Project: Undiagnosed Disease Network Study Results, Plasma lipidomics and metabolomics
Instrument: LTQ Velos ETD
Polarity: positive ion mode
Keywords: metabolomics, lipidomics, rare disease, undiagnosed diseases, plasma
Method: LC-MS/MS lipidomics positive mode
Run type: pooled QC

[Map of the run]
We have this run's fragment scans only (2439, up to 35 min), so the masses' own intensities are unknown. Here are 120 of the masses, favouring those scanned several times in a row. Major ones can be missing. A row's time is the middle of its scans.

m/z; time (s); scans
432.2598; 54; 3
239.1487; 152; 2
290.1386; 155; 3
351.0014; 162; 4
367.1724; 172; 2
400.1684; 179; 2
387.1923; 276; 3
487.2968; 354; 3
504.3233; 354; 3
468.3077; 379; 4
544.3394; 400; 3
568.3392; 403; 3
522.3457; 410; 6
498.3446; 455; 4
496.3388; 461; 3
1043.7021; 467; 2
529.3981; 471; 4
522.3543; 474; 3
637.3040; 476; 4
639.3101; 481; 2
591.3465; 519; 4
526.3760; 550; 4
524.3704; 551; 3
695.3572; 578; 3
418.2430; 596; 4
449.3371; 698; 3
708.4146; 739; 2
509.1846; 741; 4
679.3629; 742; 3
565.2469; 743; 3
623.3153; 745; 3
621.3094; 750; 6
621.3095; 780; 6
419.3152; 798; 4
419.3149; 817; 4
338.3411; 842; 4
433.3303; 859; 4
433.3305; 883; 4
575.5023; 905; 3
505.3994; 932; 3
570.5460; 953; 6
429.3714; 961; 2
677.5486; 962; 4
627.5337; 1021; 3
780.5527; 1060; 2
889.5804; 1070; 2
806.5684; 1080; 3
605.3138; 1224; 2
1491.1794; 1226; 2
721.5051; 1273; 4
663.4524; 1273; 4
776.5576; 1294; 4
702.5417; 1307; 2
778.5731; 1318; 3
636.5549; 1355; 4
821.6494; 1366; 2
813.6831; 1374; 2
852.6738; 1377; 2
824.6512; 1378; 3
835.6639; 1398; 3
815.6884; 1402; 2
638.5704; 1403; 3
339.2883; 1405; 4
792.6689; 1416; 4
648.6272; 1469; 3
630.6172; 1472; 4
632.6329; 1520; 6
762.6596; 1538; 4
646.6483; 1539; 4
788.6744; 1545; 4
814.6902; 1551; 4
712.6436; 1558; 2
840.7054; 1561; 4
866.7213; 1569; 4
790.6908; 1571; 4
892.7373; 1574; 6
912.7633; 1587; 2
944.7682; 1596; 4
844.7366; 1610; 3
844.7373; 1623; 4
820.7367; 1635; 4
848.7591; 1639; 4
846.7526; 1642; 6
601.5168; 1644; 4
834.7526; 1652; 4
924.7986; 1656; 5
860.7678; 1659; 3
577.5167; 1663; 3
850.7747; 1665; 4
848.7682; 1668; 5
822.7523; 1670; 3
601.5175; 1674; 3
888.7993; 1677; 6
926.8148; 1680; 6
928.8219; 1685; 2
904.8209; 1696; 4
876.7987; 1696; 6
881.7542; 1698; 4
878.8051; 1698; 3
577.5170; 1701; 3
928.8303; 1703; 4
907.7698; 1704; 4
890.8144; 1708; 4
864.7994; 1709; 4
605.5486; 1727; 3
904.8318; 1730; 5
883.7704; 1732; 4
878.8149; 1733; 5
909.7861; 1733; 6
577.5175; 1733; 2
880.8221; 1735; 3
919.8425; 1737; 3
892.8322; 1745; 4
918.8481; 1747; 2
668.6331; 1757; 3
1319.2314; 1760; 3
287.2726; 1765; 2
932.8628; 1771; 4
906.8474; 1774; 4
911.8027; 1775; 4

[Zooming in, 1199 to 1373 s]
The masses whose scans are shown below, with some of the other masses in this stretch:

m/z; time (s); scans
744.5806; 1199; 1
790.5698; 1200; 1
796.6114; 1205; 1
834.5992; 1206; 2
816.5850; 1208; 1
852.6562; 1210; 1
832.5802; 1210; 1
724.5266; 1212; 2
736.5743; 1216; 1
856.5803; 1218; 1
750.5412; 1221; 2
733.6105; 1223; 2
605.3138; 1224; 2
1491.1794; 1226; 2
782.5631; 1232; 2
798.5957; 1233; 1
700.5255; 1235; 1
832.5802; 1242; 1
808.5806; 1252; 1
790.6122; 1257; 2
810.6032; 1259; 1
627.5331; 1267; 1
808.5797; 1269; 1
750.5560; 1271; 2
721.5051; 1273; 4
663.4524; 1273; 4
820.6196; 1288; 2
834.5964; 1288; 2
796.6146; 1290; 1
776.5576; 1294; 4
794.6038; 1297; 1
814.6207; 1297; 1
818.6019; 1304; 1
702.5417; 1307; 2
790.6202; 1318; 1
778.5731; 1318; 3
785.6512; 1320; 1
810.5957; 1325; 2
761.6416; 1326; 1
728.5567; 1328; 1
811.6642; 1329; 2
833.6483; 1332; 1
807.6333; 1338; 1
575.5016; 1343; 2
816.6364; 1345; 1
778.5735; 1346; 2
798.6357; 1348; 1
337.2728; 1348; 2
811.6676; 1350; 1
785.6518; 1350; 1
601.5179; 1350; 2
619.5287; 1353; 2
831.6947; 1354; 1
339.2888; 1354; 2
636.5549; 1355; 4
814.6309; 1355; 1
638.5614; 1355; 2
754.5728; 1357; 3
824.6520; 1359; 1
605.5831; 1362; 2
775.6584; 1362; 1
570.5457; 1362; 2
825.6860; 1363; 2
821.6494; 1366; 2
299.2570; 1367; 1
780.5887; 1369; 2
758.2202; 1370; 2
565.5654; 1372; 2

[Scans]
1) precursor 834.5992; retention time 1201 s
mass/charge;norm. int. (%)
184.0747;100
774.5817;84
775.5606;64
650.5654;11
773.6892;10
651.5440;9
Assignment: Fragments are those of a phosphatidylcholine. Mass fits PC 40:6, C48H84NO8P, as [M+H]+. Only the total of carbons and double bonds is known.
Annotated peaks:
  184.0747 C12H10NO+
  774.5817 C46H81NO6P+
  775.5606 C46H80O7P+

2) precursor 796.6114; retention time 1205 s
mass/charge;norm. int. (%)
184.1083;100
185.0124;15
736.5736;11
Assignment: Tentative composition C46H85NO7P+. The selected precursor is its M+2 isotope peak. (p = 0.71)

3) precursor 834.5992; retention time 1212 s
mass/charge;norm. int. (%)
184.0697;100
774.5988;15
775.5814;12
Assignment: Composition C48H85NO8P+; not identified further.

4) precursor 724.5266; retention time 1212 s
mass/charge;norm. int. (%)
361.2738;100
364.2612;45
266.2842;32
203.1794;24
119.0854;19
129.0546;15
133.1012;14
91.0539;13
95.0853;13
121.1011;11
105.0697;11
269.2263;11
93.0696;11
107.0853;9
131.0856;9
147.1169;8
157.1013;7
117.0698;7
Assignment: Composition C41H75NO7P+; not identified further. (p = 1.00). Likely class: Glycerophospholipids.
Annotated peaks:
  91.0539 C7H7+
  93.0696 C7H9+
  95.0853 C7H11+
  105.0697 C8H9+
  107.0853 C8H11+
  117.0698 C9H9+
  119.0854 C9H11+
  121.1011 C9H13+
  129.0546 C6H9O3+
  131.0856 C10H11+
  133.1012 C10H13+
  147.1169 C11H15+
  157.1013 C12H13+
  203.1794 C15H23+
  266.2842 C18H36N+
  269.2263 C20H29+
  361.2738 C23H37O3+
  364.2612 C18H39NO4P+

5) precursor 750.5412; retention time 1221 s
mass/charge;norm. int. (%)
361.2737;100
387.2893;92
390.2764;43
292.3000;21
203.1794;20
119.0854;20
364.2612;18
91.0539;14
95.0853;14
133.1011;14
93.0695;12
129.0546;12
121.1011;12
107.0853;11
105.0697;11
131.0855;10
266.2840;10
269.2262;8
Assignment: Composition C43H77NO7P+; not identified further. (p = 1.00). Likely class: Glycerophospholipids.
Annotated peaks:
  91.0539 C7H7+
  93.0695 C7H9+
  95.0853 C7H11+
  105.0697 C8H9+
  107.0853 C8H11+
  119.0854 C9H11+
  121.1011 C9H13+
  129.0546 C6H9O3+
  131.0855 C10H11+
  133.1011 C10H13+
  203.1794 C15H23+
  266.2840 C18H36N+
  269.2262 C20H29+
  292.3000 C20H38N+
  361.2737 C23H37O3+
  364.2612 C18H39NO4P+
  387.2893 C25H39O3+
  390.2764 C20H41NO4P+

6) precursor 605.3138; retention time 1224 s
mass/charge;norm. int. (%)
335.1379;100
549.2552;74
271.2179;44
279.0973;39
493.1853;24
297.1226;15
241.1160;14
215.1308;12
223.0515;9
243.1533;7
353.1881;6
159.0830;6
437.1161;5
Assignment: Composition C33H51O6P2+; not identified further. This scan alone may not settle the call.

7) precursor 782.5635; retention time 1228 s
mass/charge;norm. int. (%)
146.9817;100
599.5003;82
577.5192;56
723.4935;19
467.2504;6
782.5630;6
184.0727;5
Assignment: [M+Na]+ of PC 34:1, C42H82NO8P. (p = 0.96).
Annotated peaks:
  146.9817 C2H5NaO4P+
  577.5192 C37H69O4+
  723.4935 C39H73NaO8P+
  782.5630 C42H82NNaO8P+ (precursor)

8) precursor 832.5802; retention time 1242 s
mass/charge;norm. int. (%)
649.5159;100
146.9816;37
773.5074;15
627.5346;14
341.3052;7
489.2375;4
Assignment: Tentatively the lipid PC 38:4 (C46H84NO8P, [M+Na]+). (p = 0.50).
Annotated peaks:
  146.9816 C2H5NaO4P+
  341.3052 C21H41O3+
  489.2375 C25H39NaO6P+
  773.5074 C43H75NaO8P+

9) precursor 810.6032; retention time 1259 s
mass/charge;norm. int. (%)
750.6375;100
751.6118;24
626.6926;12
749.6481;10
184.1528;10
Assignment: Tentative composition C46H85NO8P+. This scan alone may not settle the call. Much of the strong signal is not assigned to this ion.

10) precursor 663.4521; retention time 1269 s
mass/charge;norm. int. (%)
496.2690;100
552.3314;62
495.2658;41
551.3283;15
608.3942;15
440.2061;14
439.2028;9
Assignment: Likely Tris(2,4-di-tert-butylphenyl)phosphate, CC(C)(C)c1ccc(OP(=O)(Oc2ccc(C(C)(C)C)cc2C(C)(C)C)Oc2ccc(C(C)(C)C)cc2C(C)(C)C)c(C(C)(C)C)c1 (C42H63O4P, [M+H]+).

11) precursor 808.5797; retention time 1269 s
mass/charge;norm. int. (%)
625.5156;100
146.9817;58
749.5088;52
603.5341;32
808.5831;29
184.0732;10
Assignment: Tentative composition C44H84NNaO8P+. (p = 0.64). Likely class: Glycerophospholipids.
Annotated peaks:
  146.9817 C2H5NaO4P+
  749.5088 C41H75NaO8P+
  808.5831 C44H84NNaO8P+ (precursor)

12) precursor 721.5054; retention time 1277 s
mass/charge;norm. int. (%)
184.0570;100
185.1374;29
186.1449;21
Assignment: Tentative composition C38H73O12+. This scan alone may not settle the call. (p = 0.62)

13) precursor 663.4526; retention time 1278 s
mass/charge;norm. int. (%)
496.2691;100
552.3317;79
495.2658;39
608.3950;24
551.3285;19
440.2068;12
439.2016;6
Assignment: Likely Tris(2,4-di-tert-butylphenyl)phosphate, CC(C)(C)c1ccc(OP(=O)(Oc2ccc(C(C)(C)C)cc2C(C)(C)C)Oc2ccc(C(C)(C)C)cc2C(C)(C)C)c(C(C)(C)C)c1 (C42H63O4P, [M+H]+).

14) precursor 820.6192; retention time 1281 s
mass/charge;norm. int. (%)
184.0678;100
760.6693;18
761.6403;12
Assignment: Tentative composition C48H87NO7P+. Much of the strong signal is not assigned to this ion.

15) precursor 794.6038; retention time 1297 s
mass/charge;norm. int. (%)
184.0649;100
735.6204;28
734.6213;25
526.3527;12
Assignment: Probably PC O-38:5, C46H84NO7P, as [M+H]+. (p = 0.84)

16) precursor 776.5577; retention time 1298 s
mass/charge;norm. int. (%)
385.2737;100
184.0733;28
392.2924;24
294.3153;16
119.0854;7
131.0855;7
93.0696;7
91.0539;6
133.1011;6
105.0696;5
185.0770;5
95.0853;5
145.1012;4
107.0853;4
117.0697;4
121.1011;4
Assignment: Composition C45H79NO7P+; not identified further. (p = 1.00). Likely class: Glycerophospholipids.
Annotated peaks:
  91.0539 C7H7+
  93.0696 C7H9+
  95.0853 C7H11+
  105.0696 C8H9+
  107.0853 C8H11+
  117.0697 C9H9+
  119.0854 C9H11+
  121.1011 C9H13+
  131.0855 C10H11+
  133.1011 C10H13+
  145.1012 C11H13+
  184.0733 C5H15NO4P+
  294.3153 C20H40N+
  385.2737 C25H37O3+
  392.2924 C20H43NO4P+

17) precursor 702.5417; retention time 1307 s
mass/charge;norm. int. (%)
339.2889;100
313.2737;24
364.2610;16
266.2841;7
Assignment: Ion C39H77NO7P+, likely [M+H]+ of C39H76NO7P; structure open. (p = 0.99). Likely class: Glycerophospholipids.
Annotated peaks:
  266.2841 C18H36N+
  313.2737 C19H37O3+
  339.2889 C21H39O3+
  364.2610 C18H39NO4P+

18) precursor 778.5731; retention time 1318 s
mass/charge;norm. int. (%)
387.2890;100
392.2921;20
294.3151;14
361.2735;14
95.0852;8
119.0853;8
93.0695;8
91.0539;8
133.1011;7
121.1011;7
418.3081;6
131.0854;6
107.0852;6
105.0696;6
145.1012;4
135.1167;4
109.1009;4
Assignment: Composition C45H81NO7P+; not identified further. (p = 1.00). Likely class: Glycerophospholipids.
Annotated peaks:
  91.0539 C7H7+
  93.0695 C7H9+
  95.0852 C7H11+
  105.0696 C8H9+
  107.0852 C8H11+
  109.1009 C8H13+
  119.0853 C9H11+
  121.1011 C9H13+
  131.0854 C10H11+
  133.1011 C10H13+
  135.1167 C10H15+
  145.1012 C11H13+
  294.3151 C20H40N+
  361.2735 C23H37O3+
  387.2890 C25H39O3+
  392.2921 C20H43NO4P+
  418.3081 C22H45NO4P+

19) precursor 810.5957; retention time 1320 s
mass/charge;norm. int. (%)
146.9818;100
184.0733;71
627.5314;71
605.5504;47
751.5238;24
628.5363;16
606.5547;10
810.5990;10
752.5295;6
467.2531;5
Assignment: Composition C44H86NNaO8P+; not identified further. This scan alone may not settle the call. (p = 0.92).
Annotated peaks:
  146.9818 C2H5NaO4P+
  467.2531 C23H41NaO6P+
  605.5504 C39H73O4+
  751.5238 C41H77NaO8P+
  810.5990 C44H86NNaO8P+ (precursor)

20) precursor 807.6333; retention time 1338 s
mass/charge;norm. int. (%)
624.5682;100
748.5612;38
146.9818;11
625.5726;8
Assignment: Tentatively the lipid SM 40:2;O2 (C45H89N2O6P, [M+Na]+). (p = 0.51).
Annotated peaks:
  146.9818 C2H5NaO4P+
  748.5612 C42H80NNaO6P+

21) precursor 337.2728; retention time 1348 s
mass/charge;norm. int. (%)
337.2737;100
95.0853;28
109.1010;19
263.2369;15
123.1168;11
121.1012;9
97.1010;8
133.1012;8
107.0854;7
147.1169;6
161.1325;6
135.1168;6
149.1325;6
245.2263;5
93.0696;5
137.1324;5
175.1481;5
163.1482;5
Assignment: Composition C21H37O3+; not identified further. (p = 1.00).
Annotated peaks:
  93.0696 C7H9+
  95.0853 C7H11+
  97.1010 C7H13+
  107.0854 C8H11+
  109.1010 C8H13+
  121.1012 C9H13+
  123.1168 C9H15+
  133.1012 C10H13+
  135.1168 C10H15+
  137.1324 C10H17+
  147.1169 C11H15+
  149.1325 C11H17+
  161.1325 C12H17+
  163.1482 C12H19+
  175.1481 C13H19+
  245.2263 C18H29+
  263.2369 C18H31O+
  337.2737 C21H37O3+ (precursor)

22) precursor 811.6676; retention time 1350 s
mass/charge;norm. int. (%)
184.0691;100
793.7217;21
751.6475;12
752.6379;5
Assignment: Composition C47H92N2O6P+; not identified further.

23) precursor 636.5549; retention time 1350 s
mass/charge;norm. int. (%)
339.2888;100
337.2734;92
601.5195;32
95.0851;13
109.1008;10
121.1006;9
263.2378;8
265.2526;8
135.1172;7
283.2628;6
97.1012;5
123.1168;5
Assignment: [M+NH4]+ of DG 18:1_18:2, C39H70O5 (rule-based lipid annotation).
Annotated peaks:
  95.0851 C7H11+
  97.1012 C7H13+
  109.1008 C8H13+
  121.1006 C9H13+
  123.1168 C9H15+
  135.1172 C10H15+
  263.2378 C18H31O+
  265.2526 C18H33O+
  283.2628 C18H35O2+
  337.2734 C21H37O3+
  339.2888 C21H39O3+
  601.5195 C39H69O4+

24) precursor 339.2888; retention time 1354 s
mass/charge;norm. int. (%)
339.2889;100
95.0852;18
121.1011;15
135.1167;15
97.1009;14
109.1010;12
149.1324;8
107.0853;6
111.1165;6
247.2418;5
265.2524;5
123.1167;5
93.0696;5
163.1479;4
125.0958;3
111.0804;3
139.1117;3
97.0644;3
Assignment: Composition C21H39O3+; not identified further. (p = 1.00).
Annotated peaks:
  93.0696 C7H9+
  95.0852 C7H11+
  97.0644 C6H9O+
  97.1009 C7H13+
  107.0853 C8H11+
  109.1010 C8H13+
  111.0804 C7H11O+
  111.1165 C8H15+
  121.1011 C9H13+
  123.1167 C9H15+
  125.0958 C8H13O+
  135.1167 C10H15+
  139.1117 C9H15O+
  149.1324 C11H17+
  163.1479 C12H19+
  247.2418 C18H31+
  265.2524 C18H33O+
  339.2889 C21H39O3+ (precursor)

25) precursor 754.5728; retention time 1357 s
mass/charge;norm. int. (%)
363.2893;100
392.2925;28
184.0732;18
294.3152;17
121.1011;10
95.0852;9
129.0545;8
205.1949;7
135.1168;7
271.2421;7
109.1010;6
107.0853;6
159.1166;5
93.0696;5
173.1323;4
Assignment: Composition C43H81NO7P+; not identified further. (p = 1.00). Likely class: Glycerophospholipids.
Annotated peaks:
  93.0696 C7H9+
  95.0852 C7H11+
  107.0853 C8H11+
  109.1010 C8H13+
  121.1011 C9H13+
  129.0545 C6H9O3+
  135.1168 C10H15+
  159.1166 C12H15+
  173.1323 C13H17+
  184.0732 C5H15NO4P+
  205.1949 C15H25+
  271.2421 C20H31+
  294.3152 C20H40N+
  363.2893 C23H39O3+
  392.2925 C20H43NO4P+

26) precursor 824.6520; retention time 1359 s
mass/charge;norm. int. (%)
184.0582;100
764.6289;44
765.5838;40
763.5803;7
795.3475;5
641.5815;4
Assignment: Composition C48H91NO7P+; not identified further. This scan alone may not settle the call.

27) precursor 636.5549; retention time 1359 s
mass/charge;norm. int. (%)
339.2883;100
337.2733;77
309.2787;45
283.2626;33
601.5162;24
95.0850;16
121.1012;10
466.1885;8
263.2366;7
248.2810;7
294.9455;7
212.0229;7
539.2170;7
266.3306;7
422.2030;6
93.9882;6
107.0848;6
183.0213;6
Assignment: The fragments point to diacylglycerol: DG 18:1_18:2, C39H70O5, [M+NH4]+. Chain lengths come from the fragments; sn-positions and double-bond positions are open.
Annotated peaks:
  95.0850 C7H11+
  107.0848 C8H11+
  121.1012 C9H13+
  263.2366 C18H31O+
  283.2626 C18H35O2+
  309.2787 C20H37O2+
  337.2733 C21H37O3+
  339.2883 C21H39O3+
  601.5162 C39H69O4+

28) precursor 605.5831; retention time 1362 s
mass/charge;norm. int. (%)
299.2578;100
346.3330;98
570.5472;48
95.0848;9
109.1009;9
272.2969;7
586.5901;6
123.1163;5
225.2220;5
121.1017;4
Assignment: Neutral losses: H2O + NH3 to 570.5472. Small ions: 109.1009 C8H13+, 95.0848 C7H11+.

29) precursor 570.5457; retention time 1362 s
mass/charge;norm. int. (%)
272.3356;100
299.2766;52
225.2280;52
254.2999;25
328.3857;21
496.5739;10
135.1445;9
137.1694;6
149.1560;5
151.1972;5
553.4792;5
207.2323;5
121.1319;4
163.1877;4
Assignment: Tentative composition C35H72NO4+. This scan alone may not settle the call.

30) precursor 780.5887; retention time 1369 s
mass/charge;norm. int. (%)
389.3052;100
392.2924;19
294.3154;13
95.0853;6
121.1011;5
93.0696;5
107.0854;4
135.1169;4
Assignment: Composition C45H83NO7P+; not identified further. (p = 1.00). Likely class: Glycerophospholipids.
Annotated peaks:
  93.0696 C7H9+
  95.0853 C7H11+
  107.0854 C8H11+
  121.1011 C9H13+
  135.1169 C10H15+
  294.3154 C20H40N+
  389.3052 C25H41O3+
  392.2924 C20H43NO4P+

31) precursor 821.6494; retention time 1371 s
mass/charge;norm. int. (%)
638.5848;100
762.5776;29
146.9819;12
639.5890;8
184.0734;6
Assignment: Ion C46H91N2NaO6P+, likely [M+Na]+ of C46H91N2O6P; structure open. (p = 0.99). Likely class: Sphingolipids.
Annotated peaks:
  146.9819 C2H5NaO4P+
  762.5776 C43H82NNaO6P+

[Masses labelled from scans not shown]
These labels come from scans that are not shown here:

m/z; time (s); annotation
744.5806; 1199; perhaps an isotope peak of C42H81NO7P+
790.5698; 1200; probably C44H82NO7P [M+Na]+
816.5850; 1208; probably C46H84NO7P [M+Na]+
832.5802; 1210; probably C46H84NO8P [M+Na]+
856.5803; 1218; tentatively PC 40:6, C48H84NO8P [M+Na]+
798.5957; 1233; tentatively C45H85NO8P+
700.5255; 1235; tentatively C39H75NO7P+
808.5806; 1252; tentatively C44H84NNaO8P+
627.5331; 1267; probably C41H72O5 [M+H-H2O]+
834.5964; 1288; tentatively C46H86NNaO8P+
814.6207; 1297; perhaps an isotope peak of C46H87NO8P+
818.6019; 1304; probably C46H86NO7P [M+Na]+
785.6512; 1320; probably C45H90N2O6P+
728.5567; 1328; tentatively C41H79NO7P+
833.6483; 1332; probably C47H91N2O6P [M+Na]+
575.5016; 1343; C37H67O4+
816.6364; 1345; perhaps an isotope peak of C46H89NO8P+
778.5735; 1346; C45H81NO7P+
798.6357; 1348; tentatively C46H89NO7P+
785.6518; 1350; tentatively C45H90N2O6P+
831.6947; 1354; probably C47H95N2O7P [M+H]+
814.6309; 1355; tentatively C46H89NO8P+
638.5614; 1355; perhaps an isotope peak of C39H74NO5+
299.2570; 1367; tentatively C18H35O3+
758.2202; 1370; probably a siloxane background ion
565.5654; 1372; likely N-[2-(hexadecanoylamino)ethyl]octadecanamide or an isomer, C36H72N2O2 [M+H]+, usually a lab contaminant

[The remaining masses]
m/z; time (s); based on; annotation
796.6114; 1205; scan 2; perhaps an isotope peak of C46H85NO7P+
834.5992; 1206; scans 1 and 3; PC 40:6, C48H84NO8P [M+H]+
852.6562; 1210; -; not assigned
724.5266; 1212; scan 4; C41H75NO7P+
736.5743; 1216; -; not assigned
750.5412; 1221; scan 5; C43H77NO7P+
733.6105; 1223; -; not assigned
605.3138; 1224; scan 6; probably C33H51O6P2+
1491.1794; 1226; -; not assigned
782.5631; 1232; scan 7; PC 34:1, C42H82NO8P [M+Na]+
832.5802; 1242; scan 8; tentatively PC 38:4, C46H84NO8P [M+Na]+
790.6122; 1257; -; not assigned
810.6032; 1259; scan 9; tentatively C46H85NO8P+ (the spectrum may be mixed)
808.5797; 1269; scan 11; tentatively C44H84NNaO8P+
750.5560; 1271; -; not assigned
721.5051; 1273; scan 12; tentatively C38H73O12+
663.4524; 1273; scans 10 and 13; likely Tris(2,4-di-tert-butylphenyl)phosphate, C42H63O4P [M+H]+, usually a lab contaminant
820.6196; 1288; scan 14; tentatively C48H87NO7P+ (the spectrum may be mixed)
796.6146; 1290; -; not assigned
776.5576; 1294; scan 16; C45H79NO7P+
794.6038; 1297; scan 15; likely PC O-38:5, C46H84NO7P [M+H]+
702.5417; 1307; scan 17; probably C39H76NO7P [M+H]+
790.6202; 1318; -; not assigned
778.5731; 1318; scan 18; C45H81NO7P+
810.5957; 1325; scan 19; probably C44H86NNaO8P+
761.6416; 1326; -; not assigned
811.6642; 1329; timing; probably [M+H]+ of the molecule that gives 833.6483 (C47H91N2O6P)
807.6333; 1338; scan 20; tentatively SM 40:2;O2, C45H89N2O6P [M+Na]+
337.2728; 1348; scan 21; C21H37O3+
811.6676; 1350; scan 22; probably C47H92N2O6P+
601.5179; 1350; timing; probably [M+H-H2O]+ of the molecule that gives 636.5549 (DG 18:1_18:2)
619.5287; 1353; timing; probably [M+H]+ of the molecule that gives 636.5549 (DG 18:1_18:2)
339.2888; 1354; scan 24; C21H39O3+
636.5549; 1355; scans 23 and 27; DG 18:1_18:2, C39H70O5 [M+NH4]+
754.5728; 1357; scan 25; C43H81NO7P+
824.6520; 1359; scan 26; probably C48H91NO7P+
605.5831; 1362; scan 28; not assigned
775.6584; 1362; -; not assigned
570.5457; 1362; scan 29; tentatively C35H72NO4+
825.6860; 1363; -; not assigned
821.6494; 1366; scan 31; probably C46H91N2O6P [M+Na]+
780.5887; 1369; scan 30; C45H83NO7P+

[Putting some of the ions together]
- At 1332 s, 2 masses probably come from one molecule, C47H91N2O6P: 833.6483 [M+Na]+ and 811.6642 [M+H]+.
- At 1355 s, 3 masses probably come from one molecule, DG 18:1_18:2 (C39H70O5): 636.5549 [M+NH4]+, 619.5287 [M+H]+ and 601.5179 [M+H-H2O]+.